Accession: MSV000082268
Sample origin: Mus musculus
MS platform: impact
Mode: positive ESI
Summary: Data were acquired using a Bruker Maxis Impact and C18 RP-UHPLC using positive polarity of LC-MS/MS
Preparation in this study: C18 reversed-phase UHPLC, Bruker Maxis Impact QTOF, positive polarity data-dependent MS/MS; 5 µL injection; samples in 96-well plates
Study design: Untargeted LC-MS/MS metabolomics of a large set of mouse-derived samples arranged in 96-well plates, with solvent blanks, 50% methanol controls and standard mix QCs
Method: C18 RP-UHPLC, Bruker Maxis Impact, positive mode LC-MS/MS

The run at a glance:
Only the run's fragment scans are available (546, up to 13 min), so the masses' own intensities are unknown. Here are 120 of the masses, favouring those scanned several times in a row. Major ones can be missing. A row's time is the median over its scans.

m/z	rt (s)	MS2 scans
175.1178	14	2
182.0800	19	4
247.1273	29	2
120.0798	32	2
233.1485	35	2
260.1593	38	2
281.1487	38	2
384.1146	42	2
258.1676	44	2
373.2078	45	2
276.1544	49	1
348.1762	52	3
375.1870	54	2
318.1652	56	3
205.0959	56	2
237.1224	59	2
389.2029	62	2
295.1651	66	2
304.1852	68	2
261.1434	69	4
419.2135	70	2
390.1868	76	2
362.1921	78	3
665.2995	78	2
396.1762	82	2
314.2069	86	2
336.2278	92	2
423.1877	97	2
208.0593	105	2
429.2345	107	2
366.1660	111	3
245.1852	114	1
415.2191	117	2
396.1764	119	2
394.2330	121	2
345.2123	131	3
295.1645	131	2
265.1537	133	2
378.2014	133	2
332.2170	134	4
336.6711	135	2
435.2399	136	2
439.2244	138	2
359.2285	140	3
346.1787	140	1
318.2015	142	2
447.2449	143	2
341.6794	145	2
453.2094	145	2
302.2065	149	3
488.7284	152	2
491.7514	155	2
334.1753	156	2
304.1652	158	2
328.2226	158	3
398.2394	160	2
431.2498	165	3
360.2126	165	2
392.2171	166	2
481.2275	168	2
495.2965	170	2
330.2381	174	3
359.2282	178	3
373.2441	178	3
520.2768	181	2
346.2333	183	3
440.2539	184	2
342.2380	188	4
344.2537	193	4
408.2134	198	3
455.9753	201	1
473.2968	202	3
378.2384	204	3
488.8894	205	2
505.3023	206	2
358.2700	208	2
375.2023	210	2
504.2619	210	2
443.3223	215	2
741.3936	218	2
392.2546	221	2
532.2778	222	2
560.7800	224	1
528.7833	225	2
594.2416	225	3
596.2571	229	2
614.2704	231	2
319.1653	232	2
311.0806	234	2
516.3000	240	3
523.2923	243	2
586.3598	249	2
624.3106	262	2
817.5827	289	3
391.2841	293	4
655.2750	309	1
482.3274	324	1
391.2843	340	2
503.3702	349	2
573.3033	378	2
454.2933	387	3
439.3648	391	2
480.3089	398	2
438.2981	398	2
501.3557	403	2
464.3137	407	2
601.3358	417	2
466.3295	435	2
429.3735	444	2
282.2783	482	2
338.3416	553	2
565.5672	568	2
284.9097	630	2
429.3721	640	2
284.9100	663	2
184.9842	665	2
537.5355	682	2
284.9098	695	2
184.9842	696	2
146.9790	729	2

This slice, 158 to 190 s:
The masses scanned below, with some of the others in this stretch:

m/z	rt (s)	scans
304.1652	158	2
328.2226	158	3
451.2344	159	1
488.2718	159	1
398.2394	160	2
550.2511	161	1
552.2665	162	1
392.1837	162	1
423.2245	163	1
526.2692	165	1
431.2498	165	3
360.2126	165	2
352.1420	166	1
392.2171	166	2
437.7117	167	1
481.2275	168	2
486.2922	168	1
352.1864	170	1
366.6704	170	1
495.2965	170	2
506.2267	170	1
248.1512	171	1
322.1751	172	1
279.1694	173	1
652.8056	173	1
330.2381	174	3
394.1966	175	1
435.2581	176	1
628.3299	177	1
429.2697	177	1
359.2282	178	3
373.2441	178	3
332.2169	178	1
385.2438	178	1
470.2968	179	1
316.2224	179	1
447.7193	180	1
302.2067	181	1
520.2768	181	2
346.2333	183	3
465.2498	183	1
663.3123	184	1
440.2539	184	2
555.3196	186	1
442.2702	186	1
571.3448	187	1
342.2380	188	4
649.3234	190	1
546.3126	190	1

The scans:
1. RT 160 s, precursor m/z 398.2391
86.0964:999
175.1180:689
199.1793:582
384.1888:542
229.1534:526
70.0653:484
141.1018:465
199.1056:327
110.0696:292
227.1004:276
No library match. No formula scored well. Low-mass fragments fit 141.1018 C7H13N2O+, 86.0964 C5H12N+, 70.0653 C4H8N+. Possible markers: 86.0964 (leucine or isoleucine immonium), 70.0653 (proline immonium).

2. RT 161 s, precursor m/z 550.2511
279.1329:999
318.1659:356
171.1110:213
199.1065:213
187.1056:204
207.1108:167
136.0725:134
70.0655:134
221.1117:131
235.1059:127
Ion C25H36N5O9+, likely [M+H]+ of C25H35N5O9; structure open. Class: Polypeptides. A better scan would help confirm this.
Annotated peaks:
- 70.0655 = C4H8N+
- 171.1110 = C8H15N2O2+
- 187.1056 = C8H15N2O3+
- 199.1065 = C9H15N2O3+
- 207.1108 = C11H15N2O2+
- 221.1117 = C8H17N2O5+
- 235.1059 = C12H15N2O3+
- 279.1329 = C14H19N2O4+
Candidates for C25H35N5O9 [M+H]+, with the chance of each:
- CC(NC(=O)C1CCCN1C(=O)C(NC(=O)C(Cc1ccccc1)NC(=O)C(N)CC(=O)O)C(C)O)C(=O)O (in silico) (0.19)
- none of these (0.81)

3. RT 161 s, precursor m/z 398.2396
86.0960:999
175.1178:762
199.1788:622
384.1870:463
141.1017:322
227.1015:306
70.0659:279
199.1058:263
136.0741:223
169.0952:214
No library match. No formula scored well. Low-mass fragments fit 141.1017 C7H13N2O+, 86.0960 C5H12N+. Possible markers: 86.0960 (leucine or isoleucine immonium).

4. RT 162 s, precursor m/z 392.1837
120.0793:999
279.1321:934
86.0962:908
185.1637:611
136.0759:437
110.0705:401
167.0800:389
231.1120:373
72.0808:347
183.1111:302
Ion formula probably C19H26N3O6+. A better scan would help confirm this.
Annotated peaks:
- 72.0808 = C4H10N+
- 86.0962 = C5H12N+
- 110.0705 = C5H8N3+
- 167.0800 = C8H11N2O2+
- 183.1111 = C9H15N2O2+
- 185.1637 = C10H21N2O+
- 231.1120 = C13H15N2O2+
- 279.1321 = C14H19N2O4+

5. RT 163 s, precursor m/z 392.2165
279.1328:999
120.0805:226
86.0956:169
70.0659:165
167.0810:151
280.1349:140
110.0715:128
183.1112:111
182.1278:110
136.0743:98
Tentatively Ile-Pro-Tyr, CCC(C)C(N)C(=O)N1CCCC1C(=O)NC(Cc1ccc(O)cc1)C(=O)O or a related isomer (C20H29N3O5, [M+H]+).
Annotated peaks:
- 86.0956 = C5H12N+
- 136.0743 = C8H10NO+
- 167.0810 = C8H11N2O2+
- 182.1278 = C9H16N3O+
- 183.1112 = C9H15N2O2+
- 279.1328 = C14H19N2O4+

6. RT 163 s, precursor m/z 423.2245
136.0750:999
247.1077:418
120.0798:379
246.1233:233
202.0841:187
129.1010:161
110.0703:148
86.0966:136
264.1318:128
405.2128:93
Tentatively Gln-Tyr-Leu, CC(C)CC(NC(=O)C(Cc1ccc(O)cc1)NC(=O)C(N)CCC(N)=O)C(=O)O or a related isomer (C20H30N4O6, [M+H]+). Class: Polypeptides.
Annotated peaks:
- 86.0966 = C5H12N+
- 110.0703 = C5H8N3+
- 129.1010 = C6H13N2O+
- 136.0750 = C8H10NO+
- 202.0841 = C12H12NO2+
- 247.1077 = C13H15N2O3+
- 264.1318 = C13H18N3O3+
- 405.2128 = C20H29N4O5+ loss of H2O

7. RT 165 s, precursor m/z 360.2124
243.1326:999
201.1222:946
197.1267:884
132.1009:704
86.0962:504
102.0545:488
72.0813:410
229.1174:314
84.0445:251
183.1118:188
Ion C16H30N3O6+, likely [M+H]+ of C16H29N3O6; structure open.
Annotated peaks:
- 72.0813 = C4H10N+
- 84.0445 = C4H6NO+
- 86.0962 = C5H12N+
- 102.0545 = C4H8NO2+
- 132.1009 = C6H14NO2+
- 183.1118 = C9H15N2O2+
- 197.1267 = C10H17N2O2+
- 201.1222 = C9H17N2O3+
- 229.1174 = C10H17N2O4+
- 243.1326 = C11H19N2O4+
Candidates for C16H29N3O6 [M+H]+, with the chance of each:
- Val-Glu-Leu, CC(C)CC(NC(=O)C(CCC(=O)O)NC(=O)C(N)C(C)C)C(=O)O (0.11)
- Glu-Leu-Val, CC(C)CC(NC(=O)C(N)CCC(=O)O)C(=O)NC(C(=O)O)C(C)C (0.06)
- Val-Glu-Ile, CCC(C)C(NC(=O)C(CCC(=O)O)NC(=O)C(N)C(C)C)C(=O)O (0.06)
- Glu-Val-Leu, CC(C)CC(NC(=O)C(NC(=O)C(N)CCC(=O)O)C(C)C)C(=O)O (0.04)
- Glu-Ile-Val, CCC(C)C(NC(=O)C(N)CCC(=O)O)C(=O)NC(C(=O)O)C(C)C (0.03)
- none of these (0.70)

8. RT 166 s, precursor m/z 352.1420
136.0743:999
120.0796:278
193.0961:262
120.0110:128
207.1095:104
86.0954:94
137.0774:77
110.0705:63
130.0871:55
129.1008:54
Ion C14H26NO7S+, likely [M+H]+ of C14H25NO7S; structure open. A better scan would help confirm this.
Annotated peaks:
- 86.0954 = C5H12N+
- 120.0110 = C3H6NO2S+
- 136.0743 = C8H10NO+

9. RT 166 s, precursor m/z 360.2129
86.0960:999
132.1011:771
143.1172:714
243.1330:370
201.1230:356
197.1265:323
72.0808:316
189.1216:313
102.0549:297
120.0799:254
Ion C16H30N3O6+, likely [M+H]+ of C16H29N3O6; structure open.
Annotated peaks:
- 72.0808 = C4H10N+
- 86.0960 = C5H12N+
- 102.0549 = C4H8NO2+
- 132.1011 = C6H14NO2+
- 143.1172 = C7H15N2O+
- 189.1216 = C8H17N2O3+
- 197.1265 = C10H17N2O2+
- 201.1230 = C9H17N2O3+
- 243.1330 = C11H19N2O4+
Candidates for C16H29N3O6 [M+H]+, with the chance of each:
- Val-Glu-Leu, CC(C)CC(NC(=O)C(CCC(=O)O)NC(=O)C(N)C(C)C)C(=O)O (0.11)
- Glu-Leu-Val, CC(C)CC(NC(=O)C(N)CCC(=O)O)C(=O)NC(C(=O)O)C(C)C (0.06)
- Val-Glu-Ile, CCC(C)C(NC(=O)C(CCC(=O)O)NC(=O)C(N)C(C)C)C(=O)O (0.06)
- Glu-Val-Leu, CC(C)CC(NC(=O)C(NC(=O)C(N)CCC(=O)O)C(C)C)C(=O)O (0.04)
- Glu-Ile-Val, CCC(C)C(NC(=O)C(N)CCC(=O)O)C(=O)NC(C(=O)O)C(C)C (0.03)
- none of these (0.70)

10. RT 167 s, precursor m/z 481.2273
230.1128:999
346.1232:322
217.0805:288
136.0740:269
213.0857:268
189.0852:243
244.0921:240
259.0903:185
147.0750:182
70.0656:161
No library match. No formula scored well. Low-mass fragments fit 147.0750 C5H11N2O3+, 70.0656 C4H8N+. Possible markers: 70.0656 (proline immonium).

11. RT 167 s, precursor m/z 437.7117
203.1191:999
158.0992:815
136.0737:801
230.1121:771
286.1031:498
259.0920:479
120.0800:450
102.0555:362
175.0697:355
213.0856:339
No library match. No formula scored well.

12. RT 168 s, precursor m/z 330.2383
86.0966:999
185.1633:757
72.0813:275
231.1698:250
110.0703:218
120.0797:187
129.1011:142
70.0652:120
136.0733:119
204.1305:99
Ion C16H32N3O4+, likely [M+H]+ of C16H31N3O4; structure open.
Annotated peaks:
- 70.0652 = C4H8N+
- 72.0813 = C4H10N+
- 86.0966 = C5H12N+
- 110.0703 = C5H8N3+
- 129.1011 = C6H13N2O+
- 185.1633 = C10H21N2O+
- 231.1698 = C11H23N2O3+ loss of C5H9NO
Candidates for C16H31N3O4 [M+H]+, with the chance of each:
- Leu-Val-Val, CC(C)CC(N)C(=O)NC(C(=O)NC(C(=O)O)C(C)C)C(C)C (0.11)
- Ile-Val-Val, CCC(C)C(N)C(=O)NC(C(=O)NC(C(=O)O)C(C)C)C(C)C (0.05)
- Val-Ile-Val, CCC(C)C(NC(=O)C(N)C(C)C)C(=O)NC(C(=O)O)C(C)C (0.05)
- Val-Leu-Val, CC(C)CC(NC(=O)C(N)C(C)C)C(=O)NC(C(=O)O)C(C)C (0.03)
- none of these (0.76)

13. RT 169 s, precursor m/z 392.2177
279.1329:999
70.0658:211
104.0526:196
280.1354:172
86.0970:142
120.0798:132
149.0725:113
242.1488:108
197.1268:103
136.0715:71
Tentatively Ile-Pro-Tyr, CCC(C)C(N)C(=O)N1CCCC1C(=O)NC(Cc1ccc(O)cc1)C(=O)O or a related isomer (C20H29N3O5, [M+H]+).
Annotated peaks:
- 136.0715 = C3H10N3O3+
- 197.1268 = C10H17N2O2+
- 242.1488 = C11H20N3O3+
- 279.1329 = C14H19N2O4+
Candidates for C20H29N3O5 [M+H]+, with the chance of each:
- Ile-Pro-Tyr, CCC(C)C(N)C(=O)N1CCCC1C(=O)NC(Cc1ccc(O)cc1)C(=O)O (0.21)
- Leu-Pro-Tyr, CC(C)CC(N)C(=O)N1CCCC1C(=O)NC(Cc1ccc(O)cc1)C(=O)O (0.09)
- none of these (0.70)

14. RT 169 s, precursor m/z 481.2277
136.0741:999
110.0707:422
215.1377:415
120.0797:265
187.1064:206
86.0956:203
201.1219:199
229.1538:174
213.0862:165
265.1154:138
Ion formula probably C22H33N4O8+. A better scan would help confirm this.
Annotated peaks:
- 86.0956 = C5H12N+
- 110.0707 = C5H8N3+
- 136.0741 = C8H10NO+
- 187.1064 = C8H15N2O3+
- 201.1219 = C9H17N2O3+
- 213.0862 = C9H13N2O4+
- 215.1377 = C10H19N2O3+
- 229.1538 = C11H21N2O3+
- 265.1154 = C13H17N2O4+

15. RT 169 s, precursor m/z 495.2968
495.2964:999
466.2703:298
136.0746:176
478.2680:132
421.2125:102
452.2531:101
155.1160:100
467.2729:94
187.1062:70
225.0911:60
Ion C28H39N4O4+, likely [M+H]+ of C28H38N4O4; structure open.
Annotated peaks:
- 136.0746 = C8H10NO+
- 155.1160 = C8H15N2O+
- 187.1062 = C8H15N2O3+
- 452.2531 = C26H34N3O4+ loss of C2H5N
- 478.2680 = C28H36N3O4+ loss of NH3
- 495.2964 = C28H39N4O4+ precursor
Candidates for C28H38N4O4 [M+H]+, with the chance of each:
- O=C1CC2NCCCNCCCCN(CCCN1)C(=O)CCc1ccc(O)c(c1)Oc1ccc2cc1 (in silico) (0.14)
- O=C1CC2NCCCNCCCCN(CCCN1)C(=O)C(Cc1ccc(O)cc1)c1cc2ccc1O (in silico) (0.03)
- none of these (0.83)

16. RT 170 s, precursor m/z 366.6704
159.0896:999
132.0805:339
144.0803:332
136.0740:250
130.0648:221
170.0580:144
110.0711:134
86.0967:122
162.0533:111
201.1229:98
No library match. No formula scored well. Low-mass fragments fit 144.0803 C10H10N+, 132.0805 C9H10N+, 130.0648 C9H8N+, 86.0967 C5H12N+. Possible markers: 130.0648 (indole methylene).

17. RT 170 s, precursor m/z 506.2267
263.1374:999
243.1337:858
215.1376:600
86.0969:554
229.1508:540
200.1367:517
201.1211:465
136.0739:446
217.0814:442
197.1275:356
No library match. No formula scored well. Low-mass fragments fit 86.0969 C5H12N+. Possible markers: 86.0969 (leucine or isoleucine immonium).

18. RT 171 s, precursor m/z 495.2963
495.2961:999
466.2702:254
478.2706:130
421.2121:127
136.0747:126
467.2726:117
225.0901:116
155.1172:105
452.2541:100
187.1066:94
Ion C28H39N4O4+, likely [M+H]+ of C28H38N4O4; structure open.
Annotated peaks:
- 136.0747 = C8H10NO+
- 155.1172 = C8H15N2O+
- 187.1066 = C8H15N2O3+
- 225.0901 = C15H13O2+
- 421.2121 = C25H29N2O4+ loss of C3H10N2
- 452.2541 = C26H34N3O4+ loss of C2H5N
- 495.2961 = C28H39N4O4+ precursor
Candidates for C28H38N4O4 [M+H]+, with the chance of each:
- O=C1CC2NCCCNCCCCN(CCCN1)C(=O)CCc1ccc(O)c(c1)Oc1ccc2cc1 (in silico) (0.14)
- O=C1CC2NCCCNCCCCN(CCCN1)C(=O)C(Cc1ccc(O)cc1)c1cc2ccc1O (in silico) (0.03)
- none of these (0.83)

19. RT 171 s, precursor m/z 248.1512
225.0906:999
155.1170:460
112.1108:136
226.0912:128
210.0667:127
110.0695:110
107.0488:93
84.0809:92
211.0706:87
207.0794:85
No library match. No formula scored well. Low-mass fragments fit 112.1108 C7H14N+, 84.0809 C5H10N+.

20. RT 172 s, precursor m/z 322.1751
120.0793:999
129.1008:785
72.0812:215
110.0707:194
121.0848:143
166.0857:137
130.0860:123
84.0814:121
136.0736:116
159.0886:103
Ion C16H24N3O4+, likely [M+H]+ of C16H23N3O4; structure open.
Annotated peaks:
- 72.0812 = C4H10N+
- 110.0707 = C5H8N3+
- 129.1008 = C6H13N2O+
- 130.0860 = C6H12NO2+
- 166.0857 = C9H12NO2+

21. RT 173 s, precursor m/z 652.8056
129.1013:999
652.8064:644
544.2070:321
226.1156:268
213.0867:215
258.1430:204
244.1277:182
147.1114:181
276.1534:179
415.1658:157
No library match. No formula scored well. Low-mass fragments fit 147.1114 C6H15N2O2+.

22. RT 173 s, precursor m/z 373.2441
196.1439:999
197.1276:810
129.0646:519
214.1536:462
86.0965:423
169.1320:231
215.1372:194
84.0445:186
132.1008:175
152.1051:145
Ion C17H33N4O5+, likely [M+H]+ of C17H32N4O5; structure open.
Annotated peaks:
- 84.0445 = C4H6NO+
- 86.0965 = C5H12N+
- 129.0646 = C5H9N2O2+
- 132.1008 = C6H14NO2+
- 152.1051 = C9H14NO+
- 169.1320 = C9H17N2O+
- 196.1439 = C10H18N3O+
- 197.1276 = C10H17N2O2+
- 214.1536 = C10H20N3O2+
- 215.1372 = C10H19N2O3+
Candidates for C17H32N4O5 [M+H]+, with the chance of each:
- Gln-Ile-Leu, CCC(C)C(NC(=O)C(N)CCC(N)=O)C(=O)NC(CC(C)C)C(=O)O (0.13)
- Gln-Leu-Leu, CC(C)CC(NC(=O)C(CC(C)C)NC(=O)C(N)CCC(N)=O)C(=O)O (0.12)
- Gln-Leu-Ile, CCC(C)C(NC(=O)C(CC(C)C)NC(=O)C(N)CCC(N)=O)C(=O)O (0.08)
- Gln-Ile-Ile, CCC(C)C(NC(=O)C(NC(=O)C(N)CCC(N)=O)C(C)CC)C(=O)O (0.06)
- none of these (0.61)

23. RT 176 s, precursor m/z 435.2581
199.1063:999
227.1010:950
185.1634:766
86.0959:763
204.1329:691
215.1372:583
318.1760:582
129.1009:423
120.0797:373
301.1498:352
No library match. No formula scored well. Low-mass fragments fit 86.0959 C5H12N+. Possible markers: 86.0959 (leucine or isoleucine immonium).

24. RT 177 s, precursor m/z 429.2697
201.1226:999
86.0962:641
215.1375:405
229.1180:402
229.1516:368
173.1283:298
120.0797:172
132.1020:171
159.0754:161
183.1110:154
Ion formula probably C20H37N4O6+.
Annotated peaks:
- 86.0962 = C5H12N+
- 132.1020 = C6H14NO2+
- 159.0754 = C6H11N2O3+
- 173.1283 = C8H17N2O2+
- 183.1110 = C9H15N2O2+
- 201.1226 = C9H17N2O3+
- 215.1375 = C10H19N2O3+
- 229.1180 = C10H17N2O4+
- 229.1516 = C11H21N2O3+

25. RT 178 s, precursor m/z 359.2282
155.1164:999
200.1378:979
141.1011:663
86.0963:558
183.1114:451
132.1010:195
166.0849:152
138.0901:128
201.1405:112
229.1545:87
Ion C16H31N4O5+, likely [M+H]+ of C16H30N4O5; structure open. Class: Polypeptides.
Annotated peaks:
- 86.0963 = C5H12N+
- 132.1010 = C6H14NO2+
- 138.0901 = C8H12NO+
- 141.1011 = C7H13N2O+
- 155.1164 = C8H15N2O+
- 166.0849 = C9H12NO2+
- 183.1114 = C9H15N2O2+
- 200.1378 = C9H18N3O2+
- 229.1545 = C11H21N2O3+

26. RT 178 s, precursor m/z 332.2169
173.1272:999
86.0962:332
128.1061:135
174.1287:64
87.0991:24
Ion C15H30N3O5+, likely [M+H]+ of C15H29N3O5; structure open. Class: Carboxylic acids and derivatives.
Annotated peaks:
- 86.0962 = C5H12N+
- 128.1061 = C7H14NO+
- 173.1272 = C8H17N2O2+
Candidates for C15H29N3O5 [M+H]+, with the chance of each:
- Ser-Ile-Ile, CCC(C)C(NC(=O)C(NC(=O)C(N)CO)C(C)CC)C(=O)O (0.16)
- Ser-Ile-Leu, CCC(C)C(NC(=O)C(N)CO)C(=O)NC(CC(C)C)C(=O)O (0.10)
- Ser-Leu-Leu, CC(C)CC(NC(=O)C(CC(C)C)NC(=O)C(N)CO)C(=O)O (0.04)
- Ser-Leu-Ile, CCC(C)C(NC(=O)C(CC(C)C)NC(=O)C(N)CO)C(=O)O (0.04)
- none of these (0.66)

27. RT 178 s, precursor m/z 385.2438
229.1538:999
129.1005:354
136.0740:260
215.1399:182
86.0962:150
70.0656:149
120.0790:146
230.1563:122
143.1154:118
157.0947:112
Ion C18H33N4O5+, likely [M+H]+ of C18H32N4O5; structure open.
Annotated peaks:
- 70.0656 = C4H8N+
- 86.0962 = C5H12N+
- 129.1005 = C6H13N2O+
- 136.0740 = C8H10NO+
- 229.1538 = C11H21N2O3+
Candidates for C18H32N4O5 [M+H]+, with the chance of each:
- CCC(C)C(NC(=O)C1CCCN1C(=O)C(NC(=O)CN)C(C)C)C(=O)O (in silico) (0.12)
- CC(C)CC(NC(=O)C1CCCN1C(=O)C(NC(=O)CN)C(C)C)C(=O)O (in silico) (0.05)
- none of these (0.83)

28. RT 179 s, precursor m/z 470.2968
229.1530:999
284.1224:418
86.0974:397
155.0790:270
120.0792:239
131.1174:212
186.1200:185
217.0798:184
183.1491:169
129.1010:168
Ion formula probably C22H40N5O6+.
Annotated peaks:
- 129.1010 = C6H13N2O+
- 131.1174 = C6H15N2O+
- 155.0790 = C5H9N5O+•
- 183.1491 = C10H19N2O+
- 217.0798 = C8H13N2O5+
- 229.1530 = C11H21N2O3+
- 284.1224 = C12H18N3O5+
Candidates for C22H39N5O6 [M+H]+, with the chance of each:
- CCC(C)C(NC(=O)C1CCCN1C(=O)C(CCC(N)=O)NC(=O)C(N)CC(C)C)C(=O)O (0.15)
- Gln-Leu-Leu-Pro, CC(C)CC(NC(=O)C(N)CCC(N)=O)C(=O)NC(CC(C)C)C(=O)N1CCCC1C(=O)O (0.06)
- none of these (0.79)

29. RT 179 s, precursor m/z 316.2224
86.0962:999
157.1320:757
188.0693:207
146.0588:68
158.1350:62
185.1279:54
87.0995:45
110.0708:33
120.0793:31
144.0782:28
Ion C15H30N3O4+, likely [M+H]+ of C15H29N3O4; structure open.
Annotated peaks:
- 86.0962 = C5H12N+
- 146.0588 = C9H8NO+
- 157.1320 = C8H17N2O+
- 185.1279 = C9H17N2O2+

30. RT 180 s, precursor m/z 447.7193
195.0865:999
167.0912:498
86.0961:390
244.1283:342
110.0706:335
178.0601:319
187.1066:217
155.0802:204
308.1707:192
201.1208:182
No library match. No formula scored well. Low-mass fragments fit 86.0961 C5H12N+. Possible markers: 86.0961 (leucine or isoleucine immonium).

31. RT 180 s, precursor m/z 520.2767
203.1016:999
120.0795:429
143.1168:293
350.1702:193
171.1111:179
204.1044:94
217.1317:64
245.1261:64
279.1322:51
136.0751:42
Ion C25H38N5O7+, likely [M+H]+ of C25H37N5O7; structure open. Class: Polypeptides.
Annotated peaks:
- 136.0751 = C8H10NO+
- 143.1168 = C7H15N2O+
- 171.1111 = C8H15N2O2+
- 203.1016 = C8H15N2O4+
- 217.1317 = C13H17N2O+
- 245.1261 = C14H17N2O2+
- 279.1322 = C14H19N2O4+

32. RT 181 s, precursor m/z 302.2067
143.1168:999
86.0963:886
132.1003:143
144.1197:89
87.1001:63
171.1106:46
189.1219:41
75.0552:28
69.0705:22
Ion C14H28N3O4+, likely [M+H]+ of C14H27N3O4; structure open.
Annotated peaks:
- 86.0963 = C5H12N+
- 132.1003 = C6H14NO2+
- 143.1168 = C7H15N2O+
- 171.1106 = C8H15N2O2+
- 189.1219 = C8H17N2O3+
Candidates for C14H27N3O4 [M+H]+, with the chance of each:
- Gly-Ile-Ile, CCC(C)C(NC(=O)C(NC(=O)CN)C(C)CC)C(=O)O (0.17)
- Gly-Leu-Ile, CCC(C)C(NC(=O)C(CC(C)C)NC(=O)CN)C(=O)O (0.05)
- Gly-Ile-Leu, CCC(C)C(NC(=O)CN)C(=O)NC(CC(C)C)C(=O)O (0.04)
- none of these (0.74)

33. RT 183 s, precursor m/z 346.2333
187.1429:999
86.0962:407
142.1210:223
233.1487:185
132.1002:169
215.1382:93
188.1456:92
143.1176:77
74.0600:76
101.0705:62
Ion C16H32N3O5+, likely [M+H]+ of C16H31N3O5; structure open.
Annotated peaks:
- 74.0600 = C3H8NO+
- 86.0962 = C5H12N+
- 101.0705 = C4H9N2O+
- 132.1002 = C6H14NO2+
- 142.1210 = C8H16NO+
- 143.1176 = C7H15N2O+
- 187.1429 = C9H19N2O2+
- 215.1382 = C10H19N2O3+
- 233.1487 = C10H21N2O4+

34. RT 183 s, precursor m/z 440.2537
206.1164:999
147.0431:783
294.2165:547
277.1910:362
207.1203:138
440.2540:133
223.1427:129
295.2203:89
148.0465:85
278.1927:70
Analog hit: Dicoumaroyl Spermidine | O=C(C=Cc1ccc(O)cc1)NCCCCNCCCNC(=O)C=Cc1ccc(O)cc1 | [M+H]+ | delta +2.0157 | +H2. (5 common, 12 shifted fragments) Formula C25H33N3O4, [M+H]+. Probably two more hydrogens (a reduced form); the site is not known. Treat the relationship as a lead only.
Annotated peaks:
- 147.0431 = C9H7O2+
- 206.1164 = C12H16NO2+
- 223.1427 = C12H19N2O2+
- 277.1910 = C16H25N2O2+
- 294.2165 = C16H28N3O2+
- 440.2540 = C25H34N3O4+ precursor

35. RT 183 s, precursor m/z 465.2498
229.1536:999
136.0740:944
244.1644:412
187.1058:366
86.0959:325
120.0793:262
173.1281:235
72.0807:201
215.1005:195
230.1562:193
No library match. Tentative formulas, best first: C26H33N4O4+ 0.16. Low-mass fragments fit 86.0959 C5H12N+, 72.0807 C4H10N+. Possible markers: 86.0959 (leucine or isoleucine immonium).

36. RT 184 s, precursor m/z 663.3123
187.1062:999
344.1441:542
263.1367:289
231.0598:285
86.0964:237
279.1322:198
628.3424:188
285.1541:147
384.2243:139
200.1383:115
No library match. No formula scored well. Low-mass fragments fit 86.0964 C5H12N+. Possible markers: 86.0964 (leucine or isoleucine immonium).

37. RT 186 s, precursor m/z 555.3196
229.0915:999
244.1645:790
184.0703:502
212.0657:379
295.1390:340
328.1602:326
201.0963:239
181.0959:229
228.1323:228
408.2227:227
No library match. No formula scored well.

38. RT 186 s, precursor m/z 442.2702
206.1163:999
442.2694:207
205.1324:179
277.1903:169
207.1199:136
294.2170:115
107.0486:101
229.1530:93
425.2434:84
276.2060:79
Ion C25H36N3O4+, likely [M+H]+ of C25H35N3O4; structure open. Class: Phenols.
Annotated peaks:
- 107.0486 = C7H7O+
- 205.1324 = C12H17N2O+
- 206.1163 = C12H16NO2+
- 229.1530 = C11H21N2O3+
- 276.2060 = C16H26N3O+
- 277.1903 = C16H25N2O2+
- 425.2434 = C25H33N2O4+ loss of NH3
- 442.2694 = C25H36N3O4+ precursor
Candidates for C25H35N3O4 [M+H]+, with the chance of each:
- NCCCCN(CCCNC(=O)CCc1ccc(O)cc1)C(=O)CCc1ccc(O)cc1 (in silico) (0.11)
- O=C(CCc1ccc(O)cc1)NCCCCNCCCNC(=O)CCc1ccc(O)cc1 (in silico) (0.05)
- none of these (0.84)

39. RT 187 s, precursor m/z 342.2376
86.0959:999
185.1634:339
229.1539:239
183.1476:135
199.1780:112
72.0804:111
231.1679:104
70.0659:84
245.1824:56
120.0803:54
Ion C17H32N3O4+, likely [M+H]+ of C17H31N3O4; structure open. Class: Carboxylic acids and derivatives.
Annotated peaks:
- 72.0804 = C4H10N+
- 86.0959 = C5H12N+
- 183.1476 = C10H19N2O+
- 185.1634 = C10H21N2O+
- 199.1780 = C11H23N2O+
- 229.1539 = C11H21N2O3+
- 231.1679 = C11H23N2O3+

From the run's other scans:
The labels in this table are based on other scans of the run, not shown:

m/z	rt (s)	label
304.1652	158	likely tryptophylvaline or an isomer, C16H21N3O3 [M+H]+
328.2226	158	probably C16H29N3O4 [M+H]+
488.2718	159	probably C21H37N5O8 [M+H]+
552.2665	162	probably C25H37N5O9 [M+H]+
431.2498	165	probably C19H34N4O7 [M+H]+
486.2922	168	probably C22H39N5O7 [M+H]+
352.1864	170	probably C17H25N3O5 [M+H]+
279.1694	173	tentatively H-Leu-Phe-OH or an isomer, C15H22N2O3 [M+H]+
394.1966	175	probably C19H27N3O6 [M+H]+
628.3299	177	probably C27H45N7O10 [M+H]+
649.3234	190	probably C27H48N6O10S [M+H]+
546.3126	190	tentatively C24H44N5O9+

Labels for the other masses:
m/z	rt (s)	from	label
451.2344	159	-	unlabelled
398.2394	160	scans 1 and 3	unlabelled
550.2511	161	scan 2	probably C25H35N5O9 [M+H]+
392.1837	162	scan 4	tentatively C19H26N3O6+
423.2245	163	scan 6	tentatively Gln-Tyr-Leu or an isomer, C20H30N4O6 [M+H]+
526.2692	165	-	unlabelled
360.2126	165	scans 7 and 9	probably C16H29N3O6 [M+H]+
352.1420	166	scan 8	probably C14H25NO7S [M+H]+
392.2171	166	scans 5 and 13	tentatively Ile-Pro-Tyr or an isomer, C20H29N3O5 [M+H]+
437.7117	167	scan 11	unlabelled
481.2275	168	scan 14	tentatively C22H33N4O8+
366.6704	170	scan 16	unlabelled
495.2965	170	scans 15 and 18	probably C28H38N4O4 [M+H]+
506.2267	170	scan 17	unlabelled
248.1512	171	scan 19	unlabelled
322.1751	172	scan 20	probably C16H23N3O4 [M+H]+
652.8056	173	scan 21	unlabelled
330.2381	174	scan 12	probably C16H31N3O4 [M+H]+
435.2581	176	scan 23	unlabelled
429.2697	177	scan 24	tentatively C20H37N4O6+
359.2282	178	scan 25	probably C16H30N4O5 [M+H]+
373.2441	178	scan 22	probably C17H32N4O5 [M+H]+
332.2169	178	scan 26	probably C15H29N3O5 [M+H]+
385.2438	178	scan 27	probably C18H32N4O5 [M+H]+
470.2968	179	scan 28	tentatively C22H40N5O6+
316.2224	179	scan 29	probably C15H29N3O4 [M+H]+
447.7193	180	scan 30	unlabelled
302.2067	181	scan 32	probably C14H27N3O4 [M+H]+
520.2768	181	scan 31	probably C25H37N5O7 [M+H]+
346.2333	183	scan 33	probably C16H31N3O5 [M+H]+
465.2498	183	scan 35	unlabelled
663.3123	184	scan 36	unlabelled
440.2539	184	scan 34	probably C25H33N3O4 [M+H]+
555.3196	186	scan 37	unlabelled
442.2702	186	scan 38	probably C25H35N3O4 [M+H]+
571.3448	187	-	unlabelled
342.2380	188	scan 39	probably C17H31N3O4 [M+H]+